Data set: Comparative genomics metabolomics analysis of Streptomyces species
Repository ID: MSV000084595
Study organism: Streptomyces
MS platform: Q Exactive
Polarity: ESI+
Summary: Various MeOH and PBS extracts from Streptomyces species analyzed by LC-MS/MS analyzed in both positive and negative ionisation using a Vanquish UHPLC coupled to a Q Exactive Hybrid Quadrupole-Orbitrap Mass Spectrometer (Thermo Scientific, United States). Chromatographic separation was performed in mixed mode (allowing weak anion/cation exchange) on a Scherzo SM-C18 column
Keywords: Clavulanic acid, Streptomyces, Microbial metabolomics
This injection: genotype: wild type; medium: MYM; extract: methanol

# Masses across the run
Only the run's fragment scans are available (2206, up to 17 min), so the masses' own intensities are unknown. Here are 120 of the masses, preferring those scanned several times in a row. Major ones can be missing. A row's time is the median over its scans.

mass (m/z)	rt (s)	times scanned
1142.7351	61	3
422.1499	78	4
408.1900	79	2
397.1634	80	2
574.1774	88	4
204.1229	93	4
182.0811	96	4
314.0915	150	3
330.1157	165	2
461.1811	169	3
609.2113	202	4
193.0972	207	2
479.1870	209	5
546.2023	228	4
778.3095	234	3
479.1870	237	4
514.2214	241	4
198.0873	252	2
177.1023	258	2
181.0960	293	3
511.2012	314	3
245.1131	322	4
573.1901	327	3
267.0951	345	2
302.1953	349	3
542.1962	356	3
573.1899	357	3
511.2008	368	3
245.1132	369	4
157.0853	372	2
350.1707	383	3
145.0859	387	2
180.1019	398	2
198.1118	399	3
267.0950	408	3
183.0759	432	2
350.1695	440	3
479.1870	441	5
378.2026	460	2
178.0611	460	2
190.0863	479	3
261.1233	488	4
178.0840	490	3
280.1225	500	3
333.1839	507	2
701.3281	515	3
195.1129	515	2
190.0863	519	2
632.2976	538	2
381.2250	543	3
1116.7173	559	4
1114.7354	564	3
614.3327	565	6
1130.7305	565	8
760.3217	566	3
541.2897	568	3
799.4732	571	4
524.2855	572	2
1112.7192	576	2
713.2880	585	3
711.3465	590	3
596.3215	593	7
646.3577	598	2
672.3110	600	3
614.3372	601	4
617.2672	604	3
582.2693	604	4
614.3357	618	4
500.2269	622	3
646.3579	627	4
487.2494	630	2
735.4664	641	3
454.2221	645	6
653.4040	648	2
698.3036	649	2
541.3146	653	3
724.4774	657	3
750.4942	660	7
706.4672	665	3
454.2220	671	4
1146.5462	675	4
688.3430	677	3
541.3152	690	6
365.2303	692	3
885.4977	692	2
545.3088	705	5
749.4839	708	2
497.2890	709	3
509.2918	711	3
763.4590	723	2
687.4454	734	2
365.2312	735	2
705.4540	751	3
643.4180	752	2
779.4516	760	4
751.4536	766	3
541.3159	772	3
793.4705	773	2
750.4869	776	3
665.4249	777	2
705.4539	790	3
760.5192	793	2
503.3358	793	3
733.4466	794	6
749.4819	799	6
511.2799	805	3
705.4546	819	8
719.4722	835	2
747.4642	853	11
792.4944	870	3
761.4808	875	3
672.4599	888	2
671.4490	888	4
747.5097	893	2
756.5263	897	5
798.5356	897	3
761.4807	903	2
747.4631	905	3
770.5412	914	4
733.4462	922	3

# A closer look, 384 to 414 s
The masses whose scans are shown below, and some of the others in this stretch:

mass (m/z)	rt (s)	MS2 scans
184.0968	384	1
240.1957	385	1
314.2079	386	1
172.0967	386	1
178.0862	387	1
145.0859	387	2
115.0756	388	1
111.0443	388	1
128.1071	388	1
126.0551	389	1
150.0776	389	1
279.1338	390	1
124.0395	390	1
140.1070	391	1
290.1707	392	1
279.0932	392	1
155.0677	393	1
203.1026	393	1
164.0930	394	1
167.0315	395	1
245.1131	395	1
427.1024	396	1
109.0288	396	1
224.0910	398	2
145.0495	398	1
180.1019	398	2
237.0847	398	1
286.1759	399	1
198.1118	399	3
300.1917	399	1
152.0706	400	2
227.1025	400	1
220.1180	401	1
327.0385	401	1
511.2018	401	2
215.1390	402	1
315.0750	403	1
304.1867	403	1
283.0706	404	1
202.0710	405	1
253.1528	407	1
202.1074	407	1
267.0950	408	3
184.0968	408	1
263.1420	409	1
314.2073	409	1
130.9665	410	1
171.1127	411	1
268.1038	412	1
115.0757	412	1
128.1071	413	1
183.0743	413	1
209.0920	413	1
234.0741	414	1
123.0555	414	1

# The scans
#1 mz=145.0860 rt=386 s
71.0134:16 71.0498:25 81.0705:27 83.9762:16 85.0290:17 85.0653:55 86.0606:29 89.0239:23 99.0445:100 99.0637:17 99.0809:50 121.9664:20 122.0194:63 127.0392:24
Ion C7H13O3+, likely [M+H]+ of C7H12O3; structure open.
Candidates for C7H12O3 [M+H]+, with the chance of each:
Ethyl levulinate, CCOC(=O)CCC(C)=O: 0.33
none of these: 0.67
Peak assignments:
71.0134 C3H3O2+ (C4H10O lost)
71.0498 C4H7O+ (C3H6O2 lost)
81.0705 C6H9+ (CH2O2 + H2O lost)
85.0290 C4H5O2+ (C3H8O lost)
85.0653 C5H9O+ (C2H4O2 lost)
89.0239 C3H5O3+ (C4H8 lost)
99.0445 C5H7O2+ (C2H6O lost)
99.0809 C6H11O+ (CH2O2 lost)

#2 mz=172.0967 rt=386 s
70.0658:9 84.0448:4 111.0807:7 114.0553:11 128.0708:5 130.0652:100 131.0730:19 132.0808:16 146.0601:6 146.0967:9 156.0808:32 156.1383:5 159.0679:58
The ion is C8H14NO3+. A better scan would help confirm this. Some main peaks are unassigned, so the spectrum may be mixed.

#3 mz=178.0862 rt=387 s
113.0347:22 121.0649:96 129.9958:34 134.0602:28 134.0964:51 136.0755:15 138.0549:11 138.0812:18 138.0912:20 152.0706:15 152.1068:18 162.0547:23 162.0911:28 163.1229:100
Best ion formula, uncertain: C10H12NO2+.
Peak assignments:
121.0649 C8H9O+ (C2H3NO lost)
134.0602 C8H8NO+ (C2H4O lost)
134.0964 C9H12N+ (CO2 lost)
136.0755 C8H10NO+ (C2H2O lost)
138.0549 C7H8NO2+ (C3H4 lost)
152.0706 C8H10NO2+ (C2H2 lost)
162.0547 C9H8NO2+ (CH4 lost)

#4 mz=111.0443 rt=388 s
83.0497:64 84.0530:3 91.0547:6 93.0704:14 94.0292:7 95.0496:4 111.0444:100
Ion C6H7O2+, likely [M+H]+ of C6H6O2; structure open.
Candidates for C6H6O2 [M+H]+, with the chance of each:
Resorcinol, Oc1cccc(O)c1: 0.12
Catechol, Oc1ccccc1O: 0.08
Hydroquinone, Oc1ccc(O)cc1: 0.07
none of these: 0.73
Peak assignments:
83.0497 C5H7O+ (CO lost)
111.0444 precursor

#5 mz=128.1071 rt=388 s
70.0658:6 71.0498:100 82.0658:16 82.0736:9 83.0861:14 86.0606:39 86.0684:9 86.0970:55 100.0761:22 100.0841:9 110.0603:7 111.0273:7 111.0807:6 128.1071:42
Ion C7H14NO+, likely [M+H]+ of C7H13NO; structure open.
Peak assignments:
70.0658 C4H8N+ (C3H6O lost)
71.0498 C4H7O+ (C3H7N lost)
82.0658 C5H8N+ (C2H6O lost)
83.0861 C6H11+ (CH3NO lost)
86.0606 C4H8NO+ (C3H6 lost)
86.0970 C5H12N+ (C2H2O lost)
100.0761 C5H10NO+ (C2H4 lost)
111.0807 C7H11O+ (NH3 lost)
128.1071 precursor

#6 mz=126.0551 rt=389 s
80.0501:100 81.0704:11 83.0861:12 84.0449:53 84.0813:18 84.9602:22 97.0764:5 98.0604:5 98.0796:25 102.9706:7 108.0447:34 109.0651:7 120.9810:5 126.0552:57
Ion C6H8NO2+, likely [M+H]+ of C6H7NO2; structure open.
Candidates for C6H7NO2 [M+H]+, with the chance of each:
4-Aminocatechol, Nc1ccc(O)c(O)c1: 0.19
none of these: 0.81
Peak assignments:
80.0501 C5H6N+ (CH2O2 lost)
84.0449 C4H6NO+ (C2H2O lost)
98.0604 C5H8NO+ (CO lost)
108.0447 C6H6NO+ (H2O lost)
126.0552 precursor

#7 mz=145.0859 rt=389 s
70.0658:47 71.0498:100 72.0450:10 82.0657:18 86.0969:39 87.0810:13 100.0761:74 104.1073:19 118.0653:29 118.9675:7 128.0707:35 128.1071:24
By mass alone: 100.0761 C5H10NO+, 87.0810 C5H11O+, 82.0657 C5H8N+, 72.0450 C3H6NO+. No confident formula. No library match.

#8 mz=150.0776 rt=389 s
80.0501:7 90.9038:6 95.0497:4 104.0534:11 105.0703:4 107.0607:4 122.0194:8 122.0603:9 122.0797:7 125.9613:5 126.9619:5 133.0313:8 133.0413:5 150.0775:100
Best ion formula, uncertain: C6H8N5+.

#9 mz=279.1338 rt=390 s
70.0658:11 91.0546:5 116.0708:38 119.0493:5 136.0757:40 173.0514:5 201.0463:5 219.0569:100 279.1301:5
Best ion formula, uncertain: C14H19N2O4+.

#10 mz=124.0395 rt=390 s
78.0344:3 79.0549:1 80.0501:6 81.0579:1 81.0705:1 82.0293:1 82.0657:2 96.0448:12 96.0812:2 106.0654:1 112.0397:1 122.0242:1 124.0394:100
[M+H]+ of C6H5NO2; probably nicotinic acid, O=C(O)c1cccnc1 or a near isomer. Class: Pyridines and derivatives.
Candidates for C6H5NO2 [M+H]+, with the chance of each:
nicotinic acid, O=C(O)c1cccnc1: 0.36
Isonicotinic acid, O=C(O)c1ccncc1: 0.07
1,4-dihydrofuro[3,4-b]pyrrol-6-one, O=C1OCc2cc[nH]c21: 0.03
none of these: 0.54
Peak assignments:
78.0344 C5H4N+ (CH2O2 lost)
80.0501 C5H6N+ (CO2 lost)
82.0293 C4H4NO+ (C2H2O lost)
96.0448 C5H6NO+ (CO lost)
124.0394 precursor

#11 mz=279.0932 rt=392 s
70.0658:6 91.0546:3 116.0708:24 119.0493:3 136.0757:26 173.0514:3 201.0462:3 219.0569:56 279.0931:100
By mass alone: 136.0757 C8H10NO+. Formula candidates: C14H13F2N2O2+, score 0.18. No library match.

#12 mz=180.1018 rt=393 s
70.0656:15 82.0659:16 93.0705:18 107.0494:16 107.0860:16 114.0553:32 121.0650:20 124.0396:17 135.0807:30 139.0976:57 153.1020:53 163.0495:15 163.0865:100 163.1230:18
Ion C10H14NO2+, likely [M+H]+ of C10H13NO2; structure open. Some main peaks are unassigned, so the spectrum may be mixed.

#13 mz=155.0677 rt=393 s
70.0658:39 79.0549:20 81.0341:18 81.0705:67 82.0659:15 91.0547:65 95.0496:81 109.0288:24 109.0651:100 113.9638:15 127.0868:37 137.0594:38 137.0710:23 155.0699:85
By mass alone: 109.0288 C6H5O2+, 81.0341 C5H5O+. No confident formula. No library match.

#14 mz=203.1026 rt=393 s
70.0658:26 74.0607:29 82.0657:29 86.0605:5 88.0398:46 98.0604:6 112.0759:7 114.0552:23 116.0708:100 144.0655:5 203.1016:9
The ion is C8H15N2O4+.
Peak assignments:
70.0658 C4H8N+ (C4H7NO4 lost)
74.0607 C3H8NO+ (C5H7NO3 lost)
82.0657 C5H8N+ (C3H7NO4 lost)
86.0605 C4H8NO+ (C4H7NO3 lost)
88.0398 C3H6NO2+ (C5H9NO2 lost)
98.0604 C5H8NO+ (C3H7NO3 lost)
112.0759 C6H10NO+ (C2H5NO3 lost)
114.0552 C5H8NO2+ (C3H7NO2 lost)
116.0708 C5H10NO2+ (C3H5NO2 lost)
144.0655 C6H10NO3+ (C2H5NO lost)
203.1016 precursor

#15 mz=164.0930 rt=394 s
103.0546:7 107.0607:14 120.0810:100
By mass alone: 120.0810 C8H10N+, 107.0607 C6H7N2+, 103.0546 C8H7+. No confident formula. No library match.

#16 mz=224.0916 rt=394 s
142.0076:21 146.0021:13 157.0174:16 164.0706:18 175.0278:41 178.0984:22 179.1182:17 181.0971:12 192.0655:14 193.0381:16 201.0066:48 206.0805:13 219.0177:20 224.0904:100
Losses from the precursor: H2O to 206.0805, CH4O to 192.0655, C2H4O2 to 164.0706. No confident formula. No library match.

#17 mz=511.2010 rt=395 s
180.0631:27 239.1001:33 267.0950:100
Best ion formula, uncertain: C20H32N4NaO10+.
Peak assignments:
180.0631 C7H11NNaO3+
239.1001 C9H16N2NaO4+
267.0950 C10H16N2NaO5+

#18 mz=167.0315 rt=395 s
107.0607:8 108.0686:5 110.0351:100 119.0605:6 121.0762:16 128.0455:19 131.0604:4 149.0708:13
The ion is C6H8NaO4+. Another ion of the same compound would help confirm this.

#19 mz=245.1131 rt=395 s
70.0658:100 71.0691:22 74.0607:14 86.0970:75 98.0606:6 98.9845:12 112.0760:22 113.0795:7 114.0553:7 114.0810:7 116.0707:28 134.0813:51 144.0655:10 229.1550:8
Ion C10H17N2O5+, likely [M+H]+ of C10H16N2O5; structure open.
Peak assignments:
70.0658 C4H8N+ (C6H9NO5 lost)
74.0607 C3H8NO+ (C7H9NO4 lost)
86.0970 C5H12N+ (C5H5NO5 lost)
98.0606 C5H8NO+ (C5H9NO4 lost)
112.0760 C6H10NO+ (C4H7NO4 lost)
114.0553 C5H8NO2+ (C5H9NO3 lost)
116.0707 C5H10NO2+ (C5H7NO3 lost)
134.0813 C5H12NO3+ (C5H5NO2 lost)
144.0655 C6H10NO3+ (C4H7NO2 lost)

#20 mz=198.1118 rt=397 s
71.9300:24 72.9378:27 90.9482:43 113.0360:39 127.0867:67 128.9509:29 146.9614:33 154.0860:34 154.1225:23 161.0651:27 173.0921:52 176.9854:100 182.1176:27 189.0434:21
The ion is C10H16NO3+. A better scan would help confirm this. Some main peaks are unassigned, so the spectrum may be mixed.

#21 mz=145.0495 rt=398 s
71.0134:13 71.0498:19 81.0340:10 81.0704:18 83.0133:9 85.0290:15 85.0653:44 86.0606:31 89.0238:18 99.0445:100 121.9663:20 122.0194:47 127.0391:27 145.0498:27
The ion is C6H9O4+.
Peak assignments:
71.0134 C3H3O2+ (C3H6O2 lost)
71.0498 C4H7O+ (C2H2O3 lost)
81.0340 C5H5O+ (CH2O2 + H2O lost)
83.0133 C4H3O2+ (C2H6O2 lost)
85.0290 C4H5O2+ (C2H4O2 lost)
89.0238 C3H5O3+ (C3H4O lost)
99.0445 C5H7O2+ (CH2O2 lost)
127.0391 C6H7O3+ (H2O lost)
145.0498 precursor

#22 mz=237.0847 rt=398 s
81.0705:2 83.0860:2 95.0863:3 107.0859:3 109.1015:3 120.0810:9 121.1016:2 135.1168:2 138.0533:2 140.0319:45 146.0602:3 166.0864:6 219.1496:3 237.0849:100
Ion C9H14N2NaO4+, likely [M+Na]+ of C9H14N2O4; structure open. Class: Carboxylic acids and derivatives. A better scan would help confirm this.
Candidates for C9H14N2O4 [M+Na]+, with the chance of each:
NC(=O)CCC(=O)N1CCCC1C(=O)O (in silico): 0.11
none of these: 0.89
Peak assignments:
81.0705 C6H9+ (C3H5N2NaO4 lost)
83.0860 C6H11+ (C3H3N2NaO4 lost)
95.0863 C7H11+ (C2H3N2NaO4 lost)
107.0859 C8H11+ (CH3N2NaO4 lost)
109.1015 C8H13+ (CHN2NaO4 lost)
120.0810 C8H10N+ (CH4NNaO4 lost)
121.1016 C9H13+ (HN2NaO4 lost)
138.0533 C5H9NNaO2+ (C4H5NO2 lost)
140.0319 C4H7NNaO3+ (C5H7NO lost)
146.0602 C9H8NO+
166.0864 C9H12NO2+ (H2NNaO2 lost)
237.0849 precursor

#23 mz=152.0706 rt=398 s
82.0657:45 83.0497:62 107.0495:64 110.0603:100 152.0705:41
The ion is C8H10NO2+.
Peak assignments:
82.0657 C5H8N+ (C3H2O2 lost)
83.0497 C5H7O+ (C3H3NO lost)
107.0495 C7H7O+ (CH3NO lost)
110.0603 C6H8NO+ (C2H2O lost)
152.0705 precursor

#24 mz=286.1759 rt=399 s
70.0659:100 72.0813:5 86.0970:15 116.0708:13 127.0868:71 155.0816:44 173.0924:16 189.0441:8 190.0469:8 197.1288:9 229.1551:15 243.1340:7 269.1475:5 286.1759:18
Ion C13H24N3O4+, likely [M+H]+ of C13H23N3O4; structure open.
Candidates for C13H23N3O4 [M+H]+, with the chance of each:
Gly-Pro-Ile, CCC(C)C(NC(=O)C1CCCN1C(=O)CN)C(=O)O: 0.15
Gly-Pro-Leu, CC(C)CC(NC(=O)C1CCCN1C(=O)CN)C(=O)O: 0.10
none of these: 0.75
Peak assignments:
70.0659 C4H8N+
72.0813 C4H10N+
86.0970 C5H12N+
116.0708 C5H10NO2+ (C8H14N2O2 lost)
127.0868 C6H11N2O+ (C7H13NO3 lost)
155.0816 C7H11N2O2+ (C6H13NO2 lost)
173.0924 C7H13N2O3+ (C6H11NO lost)
197.1288 C10H17N2O2+ (C3H7NO2 lost)
229.1551 C11H21N2O3+ (C2H3NO lost)
243.1340 C11H19N2O4+ (C2H5N lost)
286.1759 precursor

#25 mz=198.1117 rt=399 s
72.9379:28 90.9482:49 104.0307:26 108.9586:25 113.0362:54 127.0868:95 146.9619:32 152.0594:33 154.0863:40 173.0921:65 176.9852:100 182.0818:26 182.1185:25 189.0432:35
The ion is C10H16NO3+. A better scan would help confirm this. Some main peaks are unassigned, so the spectrum may be mixed.

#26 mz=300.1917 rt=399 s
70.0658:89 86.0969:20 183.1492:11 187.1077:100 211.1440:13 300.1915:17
Ion C14H26N3O4+, likely [M+H]+ of C14H25N3O4; structure open. Class: Carboxylic acids and derivatives.
Candidates for C14H25N3O4 [M+H]+, with the chance of each:
Ile-Pro-Ala, CCC(C)C(N)C(=O)N1CCCC1C(=O)NC(C)C(=O)O: 0.16
Leu-Pro-Ala, CC(C)CC(N)C(=O)N1CCCC1C(=O)NC(C)C(=O)O: 0.11
none of these: 0.73
Peak assignments:
70.0658 C4H8N+
86.0969 C5H12N+
183.1492 C10H19N2O+ (C4H7NO3 lost)
187.1077 C8H15N2O3+ (C6H11NO lost)
211.1440 C11H19N2O2+ (C3H7NO2 lost)
300.1915 precursor

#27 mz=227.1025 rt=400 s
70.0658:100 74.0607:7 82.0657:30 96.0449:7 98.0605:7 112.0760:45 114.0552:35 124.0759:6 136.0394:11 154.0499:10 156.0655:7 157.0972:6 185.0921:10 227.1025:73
Elutes with scan 19, and together they fit one molecule, C10H16N2O5, as [M+H]+ there and [M+H-H2O]+ here. The ion is then C10H15N2O4+.
Peak assignments:
70.0658 C4H8N+ (C6H7NO4 lost)
74.0607 C3H8NO+ (C7H7NO3 lost)
82.0657 C5H8N+ (C5H7NO4 lost)
96.0449 C5H6NO+ (C5H9NO3 lost)
98.0605 C5H8NO+ (C5H7NO3 lost)
112.0760 C6H10NO+ (C4H5NO3 lost)
114.0552 C5H8NO2+ (C5H7NO2 lost)
124.0759 C7H10NO+ (C3H5NO3 lost)
136.0394 C7H6NO2+ (C3H9NO2 lost)
154.0499 C7H8NO3+ (C3H7NO lost)
156.0655 C7H10NO3+ (C3H5NO lost)
157.0972 C7H13N2O2+ (C3H2O2 lost)
185.0921 C8H13N2O3+ (C2H2O lost)
227.1025 precursor

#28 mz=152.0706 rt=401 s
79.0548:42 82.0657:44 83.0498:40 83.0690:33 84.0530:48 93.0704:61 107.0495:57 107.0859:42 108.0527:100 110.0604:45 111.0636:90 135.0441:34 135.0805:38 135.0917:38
The ion is C8H10NO2+.

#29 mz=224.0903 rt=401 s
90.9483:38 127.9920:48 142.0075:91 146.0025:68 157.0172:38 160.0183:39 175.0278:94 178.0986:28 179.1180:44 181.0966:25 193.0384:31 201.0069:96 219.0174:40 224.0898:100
No confident formula. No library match.

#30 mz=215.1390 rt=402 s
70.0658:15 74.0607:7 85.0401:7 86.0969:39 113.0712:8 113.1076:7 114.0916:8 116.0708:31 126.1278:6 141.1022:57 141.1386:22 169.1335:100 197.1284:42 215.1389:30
Ion C10H19N2O3+, likely [M+H]+ of C10H18N2O3; structure open.
Candidates for C10H18N2O3 [M+H]+, with the chance of each:
CC(C)CC1NC(=O)C(C(C)O)NC1=O: 0.23
3-butan-2-yl-6-(1-hydroxyethyl)piperazine-2,5-dione, CCC(C)C1NC(=O)C(C(C)O)NC1=O (in silico): 0.10
CC(C)CC1NC(C(C)C(=O)O)NC1=O: 0.03
none of these: 0.64
Peak assignments:
70.0658 C4H8N+ (C6H11NO3 lost)
74.0607 C3H8NO+ (C7H11NO2 lost)
85.0401 C3H5N2O+ (C7H14O2 lost)
86.0969 C5H12N+ (C5H7NO3 lost)
113.0712 C5H9N2O+ (C5H10O2 lost)
113.1076 C6H13N2+ (C4H6O3 lost)
114.0916 C6H12NO+ (C4H7NO2 lost)
116.0708 C5H10NO2+ (C5H9NO lost)
126.1278 C8H16N+ (C2H3NO3 lost)
141.1022 C7H13N2O+ (C3H6O2 lost)
141.1386 C8H17N2+ (C2H2O3 lost)
169.1335 C9H17N2O+ (CH2O2 lost)
197.1284 C10H17N2O2+ (H2O lost)
215.1389 precursor

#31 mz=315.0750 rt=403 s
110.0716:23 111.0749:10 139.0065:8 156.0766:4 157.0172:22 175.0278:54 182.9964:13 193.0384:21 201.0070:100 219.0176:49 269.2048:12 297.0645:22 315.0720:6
Losses from the precursor: H2O to 297.0645. By mass alone: 110.0716 C5H8N3+. No confident formula. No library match.

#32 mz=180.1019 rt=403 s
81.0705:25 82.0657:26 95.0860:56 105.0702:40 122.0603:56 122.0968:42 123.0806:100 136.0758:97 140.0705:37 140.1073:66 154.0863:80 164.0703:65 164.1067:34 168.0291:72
Ion C10H14NO2+, likely [M+H]+ of C10H13NO2; structure open.
Candidates for C10H13NO2 [M+H]+, with the chance of each:
XMC, CNC(=O)Oc1cc(C)cc(C)c1: 0.17
Xylylcarb, CNC(=O)Oc1ccc(C)c(C)c1: 0.03
none of these: 0.80
Peak assignments:
81.0705 C6H9+ (C4H5NO2 lost)
82.0657 C5H8N+ (C5H6O2 lost)
95.0860 C7H11+ (C3H3NO2 lost)
105.0702 C8H9+ (C2H5NO2 lost)
122.0603 C7H8NO+ (C3H6O lost)
122.0968 C8H12N+ (C2H2O2 lost)
123.0806 C8H11O+ (C2H3NO lost)
136.0758 C8H10NO+ (C2H4O lost)
140.0705 C7H10NO2+ (C3H4 lost)
154.0863 C8H12NO2+ (C2H2 lost)
164.0703 C9H10NO2+ (CH4 lost)

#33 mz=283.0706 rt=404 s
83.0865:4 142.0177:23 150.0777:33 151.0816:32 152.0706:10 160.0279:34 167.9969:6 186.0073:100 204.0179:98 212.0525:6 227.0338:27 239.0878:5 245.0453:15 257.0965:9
By mass alone: 152.0706 C8H10NO2+, 150.0777 C6H8N5+. No confident formula. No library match.

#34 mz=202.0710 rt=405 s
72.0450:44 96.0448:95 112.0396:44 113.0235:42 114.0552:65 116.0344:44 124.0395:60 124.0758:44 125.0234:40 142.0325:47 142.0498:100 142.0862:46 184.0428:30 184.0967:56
Best ion formula, uncertain: C8H12NO5+.
Peak assignments:
72.0450 C3H6NO+ (C5H6O4 lost)
96.0448 C5H6NO+ (C3H6O4 lost)
112.0396 C5H6NO2+ (C3H6O3 lost)
113.0235 C5H5O3+ (C3H7NO2 lost)
114.0552 C5H8NO2+ (C3H4O3 lost)
116.0344 C4H6NO3+ (C4H6O2 lost)
124.0395 C6H6NO2+ (C2H6O3 lost)
124.0758 C7H10NO+ (CH2O4 lost)
125.0234 C6H5O3+ (C2H7NO2 lost)
142.0498 C6H8NO3+ (C2H4O2 lost)

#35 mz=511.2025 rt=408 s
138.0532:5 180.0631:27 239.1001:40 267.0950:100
Best ion formula, uncertain: C20H32N4NaO10+.
Peak assignments:
138.0532 C5H9NNaO2+
180.0631 C7H11NNaO3+
239.1001 C9H16N2NaO4+
267.0950 C10H16N2NaO5+

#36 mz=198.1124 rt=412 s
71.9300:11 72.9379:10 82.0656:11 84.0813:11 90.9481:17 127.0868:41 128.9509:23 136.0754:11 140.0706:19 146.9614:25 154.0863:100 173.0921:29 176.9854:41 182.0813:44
Best ion formula, uncertain: C10H16NO3+. Some main peaks are unassigned, so the spectrum may be mixed.

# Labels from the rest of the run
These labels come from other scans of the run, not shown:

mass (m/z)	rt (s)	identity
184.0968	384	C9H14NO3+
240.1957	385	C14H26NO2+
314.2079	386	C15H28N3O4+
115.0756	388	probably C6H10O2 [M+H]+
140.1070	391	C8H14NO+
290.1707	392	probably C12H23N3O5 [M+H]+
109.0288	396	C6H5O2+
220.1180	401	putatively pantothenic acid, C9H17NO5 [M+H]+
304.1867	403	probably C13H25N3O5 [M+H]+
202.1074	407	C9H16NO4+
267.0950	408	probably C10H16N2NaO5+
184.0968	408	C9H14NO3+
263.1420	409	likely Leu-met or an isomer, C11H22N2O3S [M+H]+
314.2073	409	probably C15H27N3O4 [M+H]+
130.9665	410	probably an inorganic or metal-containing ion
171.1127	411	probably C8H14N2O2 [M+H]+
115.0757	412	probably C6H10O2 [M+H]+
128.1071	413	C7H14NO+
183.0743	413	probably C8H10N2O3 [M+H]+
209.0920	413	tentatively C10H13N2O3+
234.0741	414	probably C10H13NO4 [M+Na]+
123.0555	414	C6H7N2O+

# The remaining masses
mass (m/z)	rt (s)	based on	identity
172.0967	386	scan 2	probably C8H14NO3+ (the spectrum may be mixed)
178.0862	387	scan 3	tentatively C10H12NO2+
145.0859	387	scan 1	probably C7H12O3 [M+H]+
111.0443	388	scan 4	probably C6H6O2 [M+H]+
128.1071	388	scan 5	probably C7H13NO [M+H]+
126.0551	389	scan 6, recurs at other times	probably C6H7NO2 [M+H]+ (perhaps background, or a peak's tail)
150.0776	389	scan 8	tentatively C6H8N5+
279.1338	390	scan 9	tentatively C14H19N2O4+
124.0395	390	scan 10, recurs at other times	likely nicotinic acid or an isomer, C6H5NO2 [M+H]+ (perhaps background, or a peak's tail)
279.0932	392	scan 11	not assigned
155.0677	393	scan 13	not assigned
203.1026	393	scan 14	C8H15N2O4+
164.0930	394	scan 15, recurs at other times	not assigned (perhaps background, or a peak's tail)
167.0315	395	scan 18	probably C6H8NaO4+
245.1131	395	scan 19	probably C10H16N2O5 [M+H]+
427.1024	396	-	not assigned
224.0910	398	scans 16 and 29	not assigned
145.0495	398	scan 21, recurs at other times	C6H9O4+ (perhaps background, or a peak's tail)
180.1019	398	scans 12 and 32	probably C10H13NO2 [M+H]+ (the spectrum may be mixed)
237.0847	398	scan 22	probably C9H14N2O4 [M+Na]+
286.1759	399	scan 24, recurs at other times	probably C13H23N3O4 [M+H]+ (perhaps background, or a peak's tail)
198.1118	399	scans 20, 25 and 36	probably C10H16NO3+ (the spectrum may be mixed)
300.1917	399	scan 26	probably C14H25N3O4 [M+H]+
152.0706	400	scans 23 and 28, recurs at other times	C8H10NO2+ (perhaps background, or a peak's tail)
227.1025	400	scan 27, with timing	probably [M+H-H2O]+ of the molecule that gives 245.1131 (C10H16N2O5)
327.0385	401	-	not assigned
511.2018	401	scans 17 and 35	tentatively C20H32N4NaO10+
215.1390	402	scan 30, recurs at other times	probably C10H18N2O3 [M+H]+ (perhaps background, or a peak's tail)
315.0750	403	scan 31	not assigned
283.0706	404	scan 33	not assigned
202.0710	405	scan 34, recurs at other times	tentatively C8H12NO5+ (perhaps background, or a peak's tail)
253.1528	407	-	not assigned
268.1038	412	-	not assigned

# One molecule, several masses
- At 395 s, 2 masses probably come from one molecule, C10H16N2O5: 245.1131 [M+H]+ and 227.1025 [M+H-H2O]+.